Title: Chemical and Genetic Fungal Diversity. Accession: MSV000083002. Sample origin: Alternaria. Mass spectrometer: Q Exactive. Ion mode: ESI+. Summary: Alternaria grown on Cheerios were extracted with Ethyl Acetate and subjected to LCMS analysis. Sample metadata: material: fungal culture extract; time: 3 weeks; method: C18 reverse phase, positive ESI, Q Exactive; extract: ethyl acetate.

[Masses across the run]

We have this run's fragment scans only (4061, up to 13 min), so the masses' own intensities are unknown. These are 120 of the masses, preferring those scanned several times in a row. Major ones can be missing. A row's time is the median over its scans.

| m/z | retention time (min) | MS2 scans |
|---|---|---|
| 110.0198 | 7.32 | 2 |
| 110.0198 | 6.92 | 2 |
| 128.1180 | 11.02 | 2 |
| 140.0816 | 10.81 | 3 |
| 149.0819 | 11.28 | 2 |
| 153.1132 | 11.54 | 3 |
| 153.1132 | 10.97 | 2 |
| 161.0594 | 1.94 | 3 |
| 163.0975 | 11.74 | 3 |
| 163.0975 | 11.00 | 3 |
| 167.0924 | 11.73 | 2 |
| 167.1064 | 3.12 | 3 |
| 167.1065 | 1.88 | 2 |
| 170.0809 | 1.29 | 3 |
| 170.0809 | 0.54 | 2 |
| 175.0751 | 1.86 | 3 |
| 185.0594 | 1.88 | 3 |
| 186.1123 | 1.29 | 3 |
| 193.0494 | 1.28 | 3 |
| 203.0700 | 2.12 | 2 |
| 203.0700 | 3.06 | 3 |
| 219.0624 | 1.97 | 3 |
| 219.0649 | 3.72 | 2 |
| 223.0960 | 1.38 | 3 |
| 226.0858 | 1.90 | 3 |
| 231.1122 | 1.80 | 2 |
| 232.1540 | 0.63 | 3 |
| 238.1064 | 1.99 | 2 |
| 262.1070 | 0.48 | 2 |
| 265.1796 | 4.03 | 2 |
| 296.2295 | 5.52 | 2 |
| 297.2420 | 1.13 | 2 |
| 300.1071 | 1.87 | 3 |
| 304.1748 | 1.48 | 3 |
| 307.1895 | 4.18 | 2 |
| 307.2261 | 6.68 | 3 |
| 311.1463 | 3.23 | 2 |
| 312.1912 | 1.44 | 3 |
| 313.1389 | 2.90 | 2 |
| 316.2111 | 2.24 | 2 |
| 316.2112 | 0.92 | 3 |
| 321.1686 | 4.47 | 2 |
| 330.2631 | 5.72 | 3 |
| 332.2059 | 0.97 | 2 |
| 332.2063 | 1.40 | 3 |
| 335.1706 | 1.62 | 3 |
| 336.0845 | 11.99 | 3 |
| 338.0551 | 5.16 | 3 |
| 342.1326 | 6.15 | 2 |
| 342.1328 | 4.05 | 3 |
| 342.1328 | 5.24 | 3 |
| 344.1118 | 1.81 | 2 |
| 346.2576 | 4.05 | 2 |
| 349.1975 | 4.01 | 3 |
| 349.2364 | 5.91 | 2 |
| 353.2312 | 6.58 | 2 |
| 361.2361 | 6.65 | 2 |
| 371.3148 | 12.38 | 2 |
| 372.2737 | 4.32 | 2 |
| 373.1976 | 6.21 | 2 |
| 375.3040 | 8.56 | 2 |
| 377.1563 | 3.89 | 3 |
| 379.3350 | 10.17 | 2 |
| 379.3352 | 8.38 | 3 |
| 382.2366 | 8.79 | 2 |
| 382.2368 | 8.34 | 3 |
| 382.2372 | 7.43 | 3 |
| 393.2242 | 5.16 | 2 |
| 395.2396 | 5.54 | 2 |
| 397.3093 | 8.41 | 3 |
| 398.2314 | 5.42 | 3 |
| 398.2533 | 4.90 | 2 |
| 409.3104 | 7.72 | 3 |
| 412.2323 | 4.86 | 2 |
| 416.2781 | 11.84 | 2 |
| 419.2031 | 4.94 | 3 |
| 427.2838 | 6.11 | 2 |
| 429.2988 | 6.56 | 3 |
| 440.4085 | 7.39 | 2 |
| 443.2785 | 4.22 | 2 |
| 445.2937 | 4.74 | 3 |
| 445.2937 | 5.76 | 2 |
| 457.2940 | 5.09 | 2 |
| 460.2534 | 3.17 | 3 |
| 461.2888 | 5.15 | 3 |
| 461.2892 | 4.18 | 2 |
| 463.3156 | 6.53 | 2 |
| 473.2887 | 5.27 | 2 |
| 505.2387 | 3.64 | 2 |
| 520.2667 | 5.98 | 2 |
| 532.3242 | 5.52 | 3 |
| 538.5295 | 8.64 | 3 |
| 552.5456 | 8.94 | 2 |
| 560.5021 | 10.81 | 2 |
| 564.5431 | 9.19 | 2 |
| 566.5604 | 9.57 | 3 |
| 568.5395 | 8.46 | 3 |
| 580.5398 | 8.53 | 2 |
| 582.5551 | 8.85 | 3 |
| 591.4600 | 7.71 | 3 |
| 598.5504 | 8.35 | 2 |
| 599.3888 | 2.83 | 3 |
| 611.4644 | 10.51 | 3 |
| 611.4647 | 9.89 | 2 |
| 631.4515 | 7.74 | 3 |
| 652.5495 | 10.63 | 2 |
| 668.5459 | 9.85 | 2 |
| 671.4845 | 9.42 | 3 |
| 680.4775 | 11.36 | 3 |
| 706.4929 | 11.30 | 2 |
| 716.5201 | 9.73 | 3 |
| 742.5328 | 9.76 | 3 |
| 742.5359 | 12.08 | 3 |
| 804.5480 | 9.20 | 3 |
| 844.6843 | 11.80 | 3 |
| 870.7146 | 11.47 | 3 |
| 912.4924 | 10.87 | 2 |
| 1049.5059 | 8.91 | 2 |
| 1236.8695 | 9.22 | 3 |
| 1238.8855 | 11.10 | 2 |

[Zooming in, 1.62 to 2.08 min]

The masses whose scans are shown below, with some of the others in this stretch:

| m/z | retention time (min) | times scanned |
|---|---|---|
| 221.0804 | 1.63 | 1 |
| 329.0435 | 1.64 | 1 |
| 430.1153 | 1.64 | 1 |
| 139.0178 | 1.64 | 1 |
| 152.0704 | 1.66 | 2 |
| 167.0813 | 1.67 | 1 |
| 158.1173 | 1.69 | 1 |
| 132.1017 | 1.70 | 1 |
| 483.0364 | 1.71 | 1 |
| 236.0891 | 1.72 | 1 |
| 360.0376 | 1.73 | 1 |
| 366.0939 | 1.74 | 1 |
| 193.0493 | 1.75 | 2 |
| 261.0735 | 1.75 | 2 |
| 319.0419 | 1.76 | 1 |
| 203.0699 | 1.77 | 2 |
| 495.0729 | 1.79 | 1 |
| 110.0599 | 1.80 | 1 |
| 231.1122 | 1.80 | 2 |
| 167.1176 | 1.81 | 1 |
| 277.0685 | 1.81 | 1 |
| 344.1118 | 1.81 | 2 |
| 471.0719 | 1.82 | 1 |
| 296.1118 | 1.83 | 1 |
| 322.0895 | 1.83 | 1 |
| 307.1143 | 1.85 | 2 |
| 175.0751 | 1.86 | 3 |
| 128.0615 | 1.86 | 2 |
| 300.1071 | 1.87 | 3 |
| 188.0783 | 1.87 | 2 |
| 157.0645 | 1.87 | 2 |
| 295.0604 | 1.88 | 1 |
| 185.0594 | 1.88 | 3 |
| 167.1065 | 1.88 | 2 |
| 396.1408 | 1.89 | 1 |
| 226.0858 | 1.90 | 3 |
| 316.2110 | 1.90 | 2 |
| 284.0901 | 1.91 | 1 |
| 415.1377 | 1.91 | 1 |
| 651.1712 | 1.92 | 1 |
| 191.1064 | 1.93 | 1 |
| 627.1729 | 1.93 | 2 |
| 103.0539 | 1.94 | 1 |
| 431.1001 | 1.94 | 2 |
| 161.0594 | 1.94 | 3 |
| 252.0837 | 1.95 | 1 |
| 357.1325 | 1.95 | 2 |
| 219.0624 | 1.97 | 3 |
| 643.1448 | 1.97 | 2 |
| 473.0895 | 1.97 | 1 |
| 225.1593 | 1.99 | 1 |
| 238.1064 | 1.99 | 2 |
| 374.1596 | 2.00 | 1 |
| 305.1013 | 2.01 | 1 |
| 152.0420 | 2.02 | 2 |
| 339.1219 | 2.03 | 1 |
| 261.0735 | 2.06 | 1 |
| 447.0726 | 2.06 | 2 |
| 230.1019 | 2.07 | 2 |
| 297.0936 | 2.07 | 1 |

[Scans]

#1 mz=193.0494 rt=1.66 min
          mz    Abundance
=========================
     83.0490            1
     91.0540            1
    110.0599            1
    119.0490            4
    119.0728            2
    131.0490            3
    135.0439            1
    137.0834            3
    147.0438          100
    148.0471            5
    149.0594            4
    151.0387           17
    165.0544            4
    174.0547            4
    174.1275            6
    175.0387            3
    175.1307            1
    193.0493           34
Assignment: Ion formula C10H9O4+; adduct and structure open.
Fragment ions: 119.0490 = C8H7O+ | 147.0438 = C9H7O2+ | 151.0387 = C8H7O3+ | 165.0544 = C9H9O3+ | 193.0493 = C10H9O4+ precursor

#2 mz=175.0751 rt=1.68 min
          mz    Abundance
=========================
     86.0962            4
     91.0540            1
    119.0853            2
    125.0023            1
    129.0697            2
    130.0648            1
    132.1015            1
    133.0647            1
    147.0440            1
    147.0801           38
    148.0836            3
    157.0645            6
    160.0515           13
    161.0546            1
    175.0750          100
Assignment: Ion formula C11H11O2+; adduct and structure open.
Fragment ions: 119.0853 = C9H11+ | 129.0697 = C10H9+ | 147.0801 = C10H11O+ | 157.0645 = C11H9O+ | 160.0515 = C10H8O2+• | 175.0750 = C11H11O2+ precursor

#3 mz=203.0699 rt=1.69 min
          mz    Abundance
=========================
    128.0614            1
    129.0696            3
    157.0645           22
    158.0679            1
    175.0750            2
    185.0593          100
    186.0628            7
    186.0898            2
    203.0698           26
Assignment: Ion formula C12H11O3+; adduct and structure open.
Fragment ions: 157.0645 = C11H9O+ | 185.0593 = C12H9O2+ | 203.0698 = C12H11O3+ precursor

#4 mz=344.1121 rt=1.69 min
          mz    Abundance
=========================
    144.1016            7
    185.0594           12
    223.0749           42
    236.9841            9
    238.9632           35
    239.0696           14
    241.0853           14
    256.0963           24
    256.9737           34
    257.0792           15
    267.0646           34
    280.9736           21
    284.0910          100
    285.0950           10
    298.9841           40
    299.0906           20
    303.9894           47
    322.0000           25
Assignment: Ion formula C18H18NO6+; adduct and structure open.
Fragment ions: 185.0594 = C12H9O2+ | 223.0749 = C15H11O2+ | 239.0696 = C15H11O3+ | 241.0853 = C15H13O3+ | 256.0963 = C15H14NO3+ | 267.0646 = C16H11O4+ | 284.0910 = C16H14NO4+ | 299.0906 = C17H15O5+

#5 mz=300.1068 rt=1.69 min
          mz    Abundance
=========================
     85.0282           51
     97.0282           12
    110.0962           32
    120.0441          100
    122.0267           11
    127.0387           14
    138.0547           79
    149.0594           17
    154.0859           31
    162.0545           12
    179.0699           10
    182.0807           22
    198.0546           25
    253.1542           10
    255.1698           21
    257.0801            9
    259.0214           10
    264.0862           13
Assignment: C13H18NO7+; most likely C13H17NO7 as [M+H]+. No structure assigned.
Ranked candidates for C13H17NO7 [M+H]+: 0.32 O=C(O)c1ccccc1NC1OC(CO)C(O)C(O)C1O | 0.11 anthraniloyl-O-glucose, Nc1ccccc1C(=O)OC1OC(CO)C(O)C(O)C1O | 0.57 something else
Fragment ions: 85.0282 = C4H5O2+ | 97.0282 = C5H5O2+ | 110.0962 = C7H12N+ | 120.0441 = C7H6NO+ | 127.0387 = C6H7O3+ | 138.0547 = C7H8NO2+ | 149.0594 = C9H9O2+ | 154.0859 = C8H12NO2+ | 162.0545 = C9H8NO2+ | 179.0699 = C10H11O3+ | 182.0807 = C9H12NO3+ | 198.0546 = C12H8NO2+ | 264.0862 = C13H14NO5+

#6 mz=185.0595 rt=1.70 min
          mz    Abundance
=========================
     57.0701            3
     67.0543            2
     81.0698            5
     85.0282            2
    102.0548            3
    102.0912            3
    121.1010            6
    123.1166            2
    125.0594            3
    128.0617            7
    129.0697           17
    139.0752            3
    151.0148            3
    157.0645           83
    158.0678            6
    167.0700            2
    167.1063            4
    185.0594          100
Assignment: C12H9O2+; most likely C12H8O2 as [M+H]+. No structure assigned.
Fragment ions: 129.0697 = C10H9+ | 157.0645 = C11H9O+ | 185.0594 = C12H9O2+ precursor

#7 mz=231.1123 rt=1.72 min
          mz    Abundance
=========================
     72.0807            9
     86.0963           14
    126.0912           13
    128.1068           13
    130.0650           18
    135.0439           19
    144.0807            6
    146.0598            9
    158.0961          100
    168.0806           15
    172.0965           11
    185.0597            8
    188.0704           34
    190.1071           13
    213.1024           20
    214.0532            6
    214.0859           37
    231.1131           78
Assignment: Formula C13H14N2O2, ion [M+H]+. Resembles Tetrahydroharman-3-carboxylic acid (c12c([nH]c3ccccc13)C(C)NC(C(=O)O)C2) but not peak for peak; possibly an isomer. Class: Alkaloids and derivatives > Harmala alkaloids.
Fragment ions: 130.0650 = C9H8N+ | 144.0807 = C10H10N+ | 146.0598 = C9H8NO+ | 158.0961 = C11H12N+ | 168.0806 = C12H10N+ | 188.0704 = C11H10NO2+ | 214.0859 = C13H12NO2+ | 231.1131 = C13H15N2O2+ precursor

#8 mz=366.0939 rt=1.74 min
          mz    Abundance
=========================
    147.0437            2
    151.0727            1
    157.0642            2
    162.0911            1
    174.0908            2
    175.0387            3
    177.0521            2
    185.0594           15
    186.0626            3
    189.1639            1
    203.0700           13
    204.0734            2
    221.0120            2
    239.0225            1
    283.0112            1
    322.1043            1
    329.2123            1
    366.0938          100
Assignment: Ion formula C18H17NNaO6+; adduct and structure open. This ion alone may not settle the call.
Fragment ions: 147.0437 = C9H7O2+ | 157.0642 = C11H9O+ | 162.0911 = C10H12NO+ | 174.0908 = C11H12NO+ | 175.0387 = C10H7O3+ | 177.0521 = C8H10NaO3+ | 185.0594 = C12H9O2+ | 203.0700 = C12H11O3+ | 322.1043 = C17H17NNaO4+ | 366.0938 = C18H17NNaO6+ precursor

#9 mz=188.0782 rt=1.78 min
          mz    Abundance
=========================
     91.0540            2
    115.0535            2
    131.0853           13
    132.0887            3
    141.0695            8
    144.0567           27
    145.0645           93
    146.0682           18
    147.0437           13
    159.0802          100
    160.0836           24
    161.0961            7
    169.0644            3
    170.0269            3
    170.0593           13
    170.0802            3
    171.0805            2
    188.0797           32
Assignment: Ion formula C12H11O2+; adduct and structure open. The selected precursor is its M+1 isotope peak.

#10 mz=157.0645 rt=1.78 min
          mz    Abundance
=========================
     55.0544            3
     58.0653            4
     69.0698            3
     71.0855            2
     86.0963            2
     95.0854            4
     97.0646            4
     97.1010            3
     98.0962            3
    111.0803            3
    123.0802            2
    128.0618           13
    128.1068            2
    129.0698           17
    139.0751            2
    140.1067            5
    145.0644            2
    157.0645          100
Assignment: Neutral losses: CO to 129.0698. Fragments with one fitting formula: 129.0698 C10H9+, 95.0854 C7H11+, 55.0544 C4H7+. No formula scored well. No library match.

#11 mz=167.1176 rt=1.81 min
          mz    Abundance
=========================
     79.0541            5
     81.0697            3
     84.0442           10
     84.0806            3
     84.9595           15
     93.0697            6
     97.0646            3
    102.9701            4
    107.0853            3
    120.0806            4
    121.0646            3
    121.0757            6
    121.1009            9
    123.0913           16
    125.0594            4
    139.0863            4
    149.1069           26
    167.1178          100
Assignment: Ion formula C9H15N2O+; adduct and structure open.
Fragment ions: 79.0541 = C6H7+ | 81.0697 = C6H9+ | 84.0442 = C4H6NO+ | 84.0806 = C5H10N+ | 93.0697 = C7H9+ | 97.0646 = C6H9O+ | 107.0853 = C8H11+ | 120.0806 = C8H10N+ | 121.0646 = C8H9O+ | 121.0757 = C7H9N2+ | 123.0913 = C7H11N2+ | 139.0863 = C7H11N2O+ | 149.1069 = C9H13N2+ | 167.1178 = C9H15N2O+ precursor

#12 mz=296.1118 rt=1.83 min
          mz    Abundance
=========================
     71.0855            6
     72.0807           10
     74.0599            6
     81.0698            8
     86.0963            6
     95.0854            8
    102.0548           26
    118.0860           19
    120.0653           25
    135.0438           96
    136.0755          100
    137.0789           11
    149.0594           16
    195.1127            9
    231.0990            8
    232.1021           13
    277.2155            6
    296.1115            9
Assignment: C14H18NO6+; most likely C14H17NO6 as [M+H]+. No structure assigned.
Ranked candidates for C14H17NO6 [M+H]+: 0.28 CC(O)C(NC(=O)CCc1ccc2c(c1)OCO2)C(=O)O | 0.72 something else
Fragment ions: 71.0855 = C5H11+ | 72.0807 = C4H10N+ | 74.0599 = C3H8NO+ | 81.0698 = C6H9+ | 86.0963 = C5H12N+ | 95.0854 = C7H11+ | 102.0548 = C4H8NO2+ | 118.0860 = C5H12NO2+ | 120.0653 = C4H10NO3+ | 135.0438 = C8H7O2+ | 136.0755 = C8H10NO+ | 149.0594 = C9H9O2+ | 296.1115 = C14H18NO6+ precursor

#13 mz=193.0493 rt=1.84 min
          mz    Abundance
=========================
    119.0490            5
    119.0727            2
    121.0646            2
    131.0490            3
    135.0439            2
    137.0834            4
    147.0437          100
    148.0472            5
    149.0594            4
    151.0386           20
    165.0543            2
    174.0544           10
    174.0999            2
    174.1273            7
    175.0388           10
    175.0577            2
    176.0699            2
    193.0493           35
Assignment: C10H9O4+; most likely C10H8O4 as [M+H]+. No structure assigned.
Fragment ions: 119.0490 = C8H7O+ | 147.0437 = C9H7O2+ | 151.0386 = C8H7O3+ | 175.0388 = C10H7O3+ | 193.0493 = C10H9O4+ precursor

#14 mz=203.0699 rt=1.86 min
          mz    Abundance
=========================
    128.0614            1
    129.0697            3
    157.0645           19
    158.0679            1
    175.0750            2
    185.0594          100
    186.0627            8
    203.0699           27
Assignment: Ion formula C12H11O3+; adduct and structure open.
Fragment ions: 157.0645 = C11H9O+ | 185.0594 = C12H9O2+ | 203.0699 = C12H11O3+ precursor

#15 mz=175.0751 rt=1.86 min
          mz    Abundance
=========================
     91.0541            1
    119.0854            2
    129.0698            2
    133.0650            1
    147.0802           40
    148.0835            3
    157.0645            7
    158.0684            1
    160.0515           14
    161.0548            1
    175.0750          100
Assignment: Ion formula C11H11O2+; adduct and structure open.
Fragment ions: 119.0854 = C9H11+ | 129.0698 = C10H9+ | 147.0802 = C10H11O+ | 157.0645 = C11H9O+ | 160.0515 = C10H8O2+• | 175.0750 = C11H11O2+ precursor

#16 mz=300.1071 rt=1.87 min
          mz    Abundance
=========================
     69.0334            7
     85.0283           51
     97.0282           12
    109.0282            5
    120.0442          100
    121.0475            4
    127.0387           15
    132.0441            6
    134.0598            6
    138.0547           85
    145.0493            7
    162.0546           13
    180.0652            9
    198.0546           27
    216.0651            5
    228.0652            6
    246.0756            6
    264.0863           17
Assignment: C13H18NO7+; most likely C13H17NO7 as [M+H]+. No structure assigned.
Ranked candidates for C13H17NO7 [M+H]+: 0.36 O=C(O)c1ccccc1NC1OC(CO)C(O)C(O)C1O | 0.05 anthraniloyl-O-glucose, Nc1ccccc1C(=O)OC1OC(CO)C(O)C(O)C1O | 0.59 something else
Fragment ions: 69.0334 = C4H5O+ | 85.0283 = C4H5O2+ | 97.0282 = C5H5O2+ | 109.0282 = C6H5O2+ | 120.0442 = C7H6NO+ | 127.0387 = C6H7O3+ | 132.0441 = C8H6NO+ | 134.0598 = C8H8NO+ | 138.0547 = C7H8NO2+ | 145.0493 = C6H9O4+ | 162.0546 = C9H8NO2+ | 180.0652 = C9H10NO3+ | 198.0546 = C12H8NO2+ | 216.0651 = C12H10NO3+ | 228.0652 = C13H10NO3+ | 246.0756 = C13H12NO4+ | 264.0863 = C13H14NO5+

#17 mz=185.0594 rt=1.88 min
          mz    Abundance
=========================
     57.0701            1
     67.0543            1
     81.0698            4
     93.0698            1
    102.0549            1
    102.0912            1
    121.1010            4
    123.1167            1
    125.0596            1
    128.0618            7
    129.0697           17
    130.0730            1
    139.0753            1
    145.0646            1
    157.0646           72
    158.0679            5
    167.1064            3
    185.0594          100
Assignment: Ion formula C12H9O2+; adduct and structure open.
Fragment ions: 129.0697 = C10H9+ | 157.0646 = C11H9O+ | 185.0594 = C12H9O2+ precursor

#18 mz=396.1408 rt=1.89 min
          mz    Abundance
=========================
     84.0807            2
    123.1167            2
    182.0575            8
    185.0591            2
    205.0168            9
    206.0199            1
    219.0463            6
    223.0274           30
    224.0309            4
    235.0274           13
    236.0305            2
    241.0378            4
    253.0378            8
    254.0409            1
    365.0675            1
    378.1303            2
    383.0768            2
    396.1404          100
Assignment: Fragments with one fitting formula: 123.1167 C9H15+, 84.0807 C5H10N+. No formula scored well. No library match.

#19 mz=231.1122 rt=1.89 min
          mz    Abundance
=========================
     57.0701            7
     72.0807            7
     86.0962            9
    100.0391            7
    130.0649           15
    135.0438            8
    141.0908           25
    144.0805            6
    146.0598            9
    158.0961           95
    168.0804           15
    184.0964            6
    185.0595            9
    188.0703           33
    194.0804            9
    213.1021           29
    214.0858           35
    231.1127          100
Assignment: [M+H]+ of C13H14N2O2. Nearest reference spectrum Tetrahydroharman-3-carboxylic acid, CC1NC(C(=O)O)Cc2c1[nH]c1ccccc21; the fit is partial, so an isomer is as likely. Belongs to Alkaloids and derivatives / Harmala alkaloids.
Fragment ions: 130.0649 = C9H8N+ | 144.0805 = C10H10N+ | 146.0598 = C9H8NO+ | 158.0961 = C11H12N+ | 168.0804 = C12H10N+ | 188.0703 = C11H10NO2+ | 214.0858 = C13H12NO2+ | 231.1127 = C13H15N2O2+ precursor

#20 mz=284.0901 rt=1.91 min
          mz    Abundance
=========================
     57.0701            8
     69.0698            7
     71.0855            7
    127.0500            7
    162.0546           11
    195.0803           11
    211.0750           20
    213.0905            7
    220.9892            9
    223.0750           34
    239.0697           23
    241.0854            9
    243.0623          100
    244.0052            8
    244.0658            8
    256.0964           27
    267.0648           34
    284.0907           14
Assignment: Neutral losses: NH3 to 267.0648, CO to 256.0964, CH3NO to 239.0697. Fragments with one fitting formula: 127.0500 C5H7N2O2+, 71.0855 C5H11+, 69.0698 C5H9+, 57.0701 C4H9+. No formula scored well. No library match.

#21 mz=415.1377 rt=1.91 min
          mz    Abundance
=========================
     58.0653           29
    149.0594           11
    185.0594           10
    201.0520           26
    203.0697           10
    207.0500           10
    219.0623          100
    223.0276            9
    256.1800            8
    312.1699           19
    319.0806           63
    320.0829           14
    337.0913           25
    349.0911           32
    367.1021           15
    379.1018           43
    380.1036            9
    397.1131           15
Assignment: Neutral losses: C6H6 to 337.0913. Fragments with one fitting formula: 58.0653 C3H8N+. No formula scored well. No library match.

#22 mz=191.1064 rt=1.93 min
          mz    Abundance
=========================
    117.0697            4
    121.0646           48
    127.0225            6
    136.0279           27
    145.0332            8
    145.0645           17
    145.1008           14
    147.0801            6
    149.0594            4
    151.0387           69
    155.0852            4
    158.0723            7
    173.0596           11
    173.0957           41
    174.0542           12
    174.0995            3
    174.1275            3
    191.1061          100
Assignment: Ion formula C12H15O2+; adduct and structure open.

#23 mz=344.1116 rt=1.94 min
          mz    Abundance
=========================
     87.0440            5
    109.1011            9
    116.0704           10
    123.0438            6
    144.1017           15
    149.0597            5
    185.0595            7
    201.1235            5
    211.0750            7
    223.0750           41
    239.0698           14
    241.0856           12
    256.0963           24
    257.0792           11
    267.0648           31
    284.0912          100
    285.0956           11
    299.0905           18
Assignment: Ion formula C18H18NO6+; adduct and structure open.
Fragment ions: 87.0440 = C4H7O2+ | 109.1011 = C8H13+ | 116.0704 = C5H10NO2+ | 123.0438 = C7H7O2+ | 149.0597 = C9H9O2+ | 185.0595 = C12H9O2+ | 211.0750 = C14H11O2+ | 223.0750 = C15H11O2+ | 239.0698 = C15H11O3+ | 241.0856 = C15H13O3+ | 256.0963 = C15H14NO3+ | 267.0648 = C16H11O4+ | 284.0912 = C16H14NO4+ | 299.0905 = C17H15O5+

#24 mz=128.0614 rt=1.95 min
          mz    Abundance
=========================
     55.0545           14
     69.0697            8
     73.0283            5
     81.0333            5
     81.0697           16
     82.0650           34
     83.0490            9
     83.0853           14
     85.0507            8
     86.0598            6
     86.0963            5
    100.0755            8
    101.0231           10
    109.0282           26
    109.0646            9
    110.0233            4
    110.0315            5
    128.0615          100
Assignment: No formula scored well. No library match.

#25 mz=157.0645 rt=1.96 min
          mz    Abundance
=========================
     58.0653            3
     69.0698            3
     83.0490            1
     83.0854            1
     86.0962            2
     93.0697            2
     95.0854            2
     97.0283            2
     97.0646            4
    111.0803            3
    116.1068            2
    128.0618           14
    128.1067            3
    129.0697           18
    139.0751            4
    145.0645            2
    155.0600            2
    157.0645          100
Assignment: Ion formula C11H9O+; adduct and structure open.
Fragment ions: 128.0618 = C10H8+• | 129.0697 = C10H9+ | 157.0645 = C11H9O+ precursor

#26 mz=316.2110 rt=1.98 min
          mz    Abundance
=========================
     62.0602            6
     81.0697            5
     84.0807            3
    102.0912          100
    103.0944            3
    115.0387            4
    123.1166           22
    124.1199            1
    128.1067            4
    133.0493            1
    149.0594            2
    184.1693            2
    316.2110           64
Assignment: C16H30NO5+; most likely C16H29NO5 as [M+H]+. No structure assigned. Class: Fatty Acyls.
Ranked candidates for C16H29NO5 [M+H]+: 0.11 COC(=O)CCC(=O)OCCN1C(C)(C)CC(O)CC1(C)C | 0.03 CC1(C)CC(OC(=O)CCCC(=O)O)CC(C)(C)N1CCO (in silico) | 0.03 COC(=O)CCC(=O)OC1CC(C)(C)N(CCO)C(C)(C)C1 (in silico) | 0.83 something else
Fragment ions: 62.0602 = C2H8NO+ | 81.0697 = C6H9+ | 102.0912 = C5H12NO+ | 115.0387 = C5H7O3+ | 123.1166 = C9H15+ | 316.2110 = C16H30NO5+ precursor

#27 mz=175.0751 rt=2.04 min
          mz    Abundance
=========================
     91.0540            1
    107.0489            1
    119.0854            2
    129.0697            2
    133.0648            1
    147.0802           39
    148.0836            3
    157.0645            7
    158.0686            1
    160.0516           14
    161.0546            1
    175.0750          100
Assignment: Ion formula C11H11O2+; adduct and structure open.
Fragment ions: 119.0854 = C9H11+ | 129.0697 = C10H9+ | 147.0802 = C10H11O+ | 157.0645 = C11H9O+ | 160.0516 = C10H8O2+• | 175.0750 = C11H11O2+ precursor

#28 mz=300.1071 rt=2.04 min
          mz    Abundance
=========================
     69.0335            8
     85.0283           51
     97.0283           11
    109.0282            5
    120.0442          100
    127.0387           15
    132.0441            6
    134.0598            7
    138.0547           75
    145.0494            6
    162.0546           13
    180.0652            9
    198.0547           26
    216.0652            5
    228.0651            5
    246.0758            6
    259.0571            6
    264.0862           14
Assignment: C13H18NO7+; most likely C13H17NO7 as [M+H]+. No structure assigned.
Ranked candidates for C13H17NO7 [M+H]+: 0.36 O=C(O)c1ccccc1NC1OC(CO)C(O)C(O)C1O | 0.05 anthraniloyl-O-glucose, Nc1ccccc1C(=O)OC1OC(CO)C(O)C(O)C1O | 0.59 something else
Fragment ions: 69.0335 = C4H5O+ | 85.0283 = C4H5O2+ | 97.0283 = C5H5O2+ | 109.0282 = C6H5O2+ | 120.0442 = C7H6NO+ | 127.0387 = C6H7O3+ | 132.0441 = C8H6NO+ | 134.0598 = C8H8NO+ | 138.0547 = C7H8NO2+ | 145.0494 = C6H9O4+ | 162.0546 = C9H8NO2+ | 180.0652 = C9H10NO3+ | 198.0547 = C12H8NO2+ | 216.0652 = C12H10NO3+ | 228.0651 = C13H10NO3+ | 246.0758 = C13H12NO4+ | 264.0862 = C13H14NO5+

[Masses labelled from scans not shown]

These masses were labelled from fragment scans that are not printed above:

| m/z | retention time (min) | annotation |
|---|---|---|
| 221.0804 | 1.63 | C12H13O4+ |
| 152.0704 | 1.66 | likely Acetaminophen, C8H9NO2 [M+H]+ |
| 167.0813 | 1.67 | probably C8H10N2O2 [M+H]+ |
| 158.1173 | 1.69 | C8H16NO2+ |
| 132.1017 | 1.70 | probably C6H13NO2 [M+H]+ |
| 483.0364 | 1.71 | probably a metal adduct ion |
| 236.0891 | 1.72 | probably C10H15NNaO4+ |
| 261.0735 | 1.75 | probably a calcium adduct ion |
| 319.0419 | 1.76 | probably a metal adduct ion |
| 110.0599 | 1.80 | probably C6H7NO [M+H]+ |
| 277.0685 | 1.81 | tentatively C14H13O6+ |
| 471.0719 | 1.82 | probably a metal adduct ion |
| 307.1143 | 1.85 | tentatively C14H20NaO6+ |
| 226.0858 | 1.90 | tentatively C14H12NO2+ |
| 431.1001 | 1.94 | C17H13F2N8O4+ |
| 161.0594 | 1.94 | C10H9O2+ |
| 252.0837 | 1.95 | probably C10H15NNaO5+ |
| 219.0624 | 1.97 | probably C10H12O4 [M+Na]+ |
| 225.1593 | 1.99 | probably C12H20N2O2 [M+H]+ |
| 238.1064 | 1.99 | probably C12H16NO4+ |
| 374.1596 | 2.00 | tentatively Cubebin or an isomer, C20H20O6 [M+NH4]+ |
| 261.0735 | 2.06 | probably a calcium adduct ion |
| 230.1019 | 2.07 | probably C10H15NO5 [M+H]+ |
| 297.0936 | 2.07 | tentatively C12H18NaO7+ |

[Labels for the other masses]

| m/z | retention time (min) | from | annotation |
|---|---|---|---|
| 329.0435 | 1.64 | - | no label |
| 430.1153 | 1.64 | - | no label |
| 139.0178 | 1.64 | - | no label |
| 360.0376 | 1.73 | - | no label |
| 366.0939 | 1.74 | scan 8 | probably C18H17NNaO6+ |
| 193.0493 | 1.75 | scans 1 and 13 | probably C10H8O4 [M+H]+ |
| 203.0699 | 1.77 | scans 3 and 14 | C12H11O3+ |
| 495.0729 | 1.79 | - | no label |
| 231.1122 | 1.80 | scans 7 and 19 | tentatively Tetrahydroharman-3-carboxylic acid or an isomer, C13H14N2O2 [M+H]+ |
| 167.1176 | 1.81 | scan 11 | C9H15N2O+ |
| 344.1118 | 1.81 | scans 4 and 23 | C18H18NO6+ |
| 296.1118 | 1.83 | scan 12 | probably C14H17NO6 [M+H]+ |
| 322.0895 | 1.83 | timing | probably [M+Na]+ of the molecule that gives 300.1071 (C13H17NO7) |
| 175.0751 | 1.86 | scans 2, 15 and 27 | C11H11O2+ |
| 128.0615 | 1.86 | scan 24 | no label |
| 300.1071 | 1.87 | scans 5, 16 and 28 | probably C13H17NO7 [M+H]+ |
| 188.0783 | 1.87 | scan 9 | perhaps an isotope peak of C12H11O2+ |
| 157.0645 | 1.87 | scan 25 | C11H9O+ |
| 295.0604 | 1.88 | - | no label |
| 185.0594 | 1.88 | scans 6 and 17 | probably C12H8O2 [M+H]+ |
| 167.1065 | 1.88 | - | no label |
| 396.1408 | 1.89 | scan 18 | no label |
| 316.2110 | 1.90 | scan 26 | probably C16H29NO5 [M+H]+ |
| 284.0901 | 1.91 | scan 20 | no label |
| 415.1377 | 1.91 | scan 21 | no label |
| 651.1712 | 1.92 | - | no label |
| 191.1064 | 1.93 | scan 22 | probably C12H15O2+ |
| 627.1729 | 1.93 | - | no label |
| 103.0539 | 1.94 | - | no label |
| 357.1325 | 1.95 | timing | probably [M+H]+ of the molecule that gives 374.1596 (tentatively Cubebin or an isomer) |
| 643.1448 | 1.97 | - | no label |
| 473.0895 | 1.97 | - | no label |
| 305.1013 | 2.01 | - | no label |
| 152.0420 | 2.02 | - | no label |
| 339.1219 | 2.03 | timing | probably [M+H-H2O]+ of the molecule that gives 374.1596 (tentatively Cubebin or an isomer) |
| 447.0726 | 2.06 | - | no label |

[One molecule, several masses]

- At 1.87 min, 2 masses probably come from one molecule, C13H17NO7: 300.1071 [M+H]+ and 322.0895 [M+Na]+.
- At 2.00 min, 3 masses probably come from one molecule, tentatively Cubebin or an isomer (C20H20O6): 374.1596 [M+NH4]+, 357.1325 [M+H]+ and 339.1219 [M+H-H2O]+.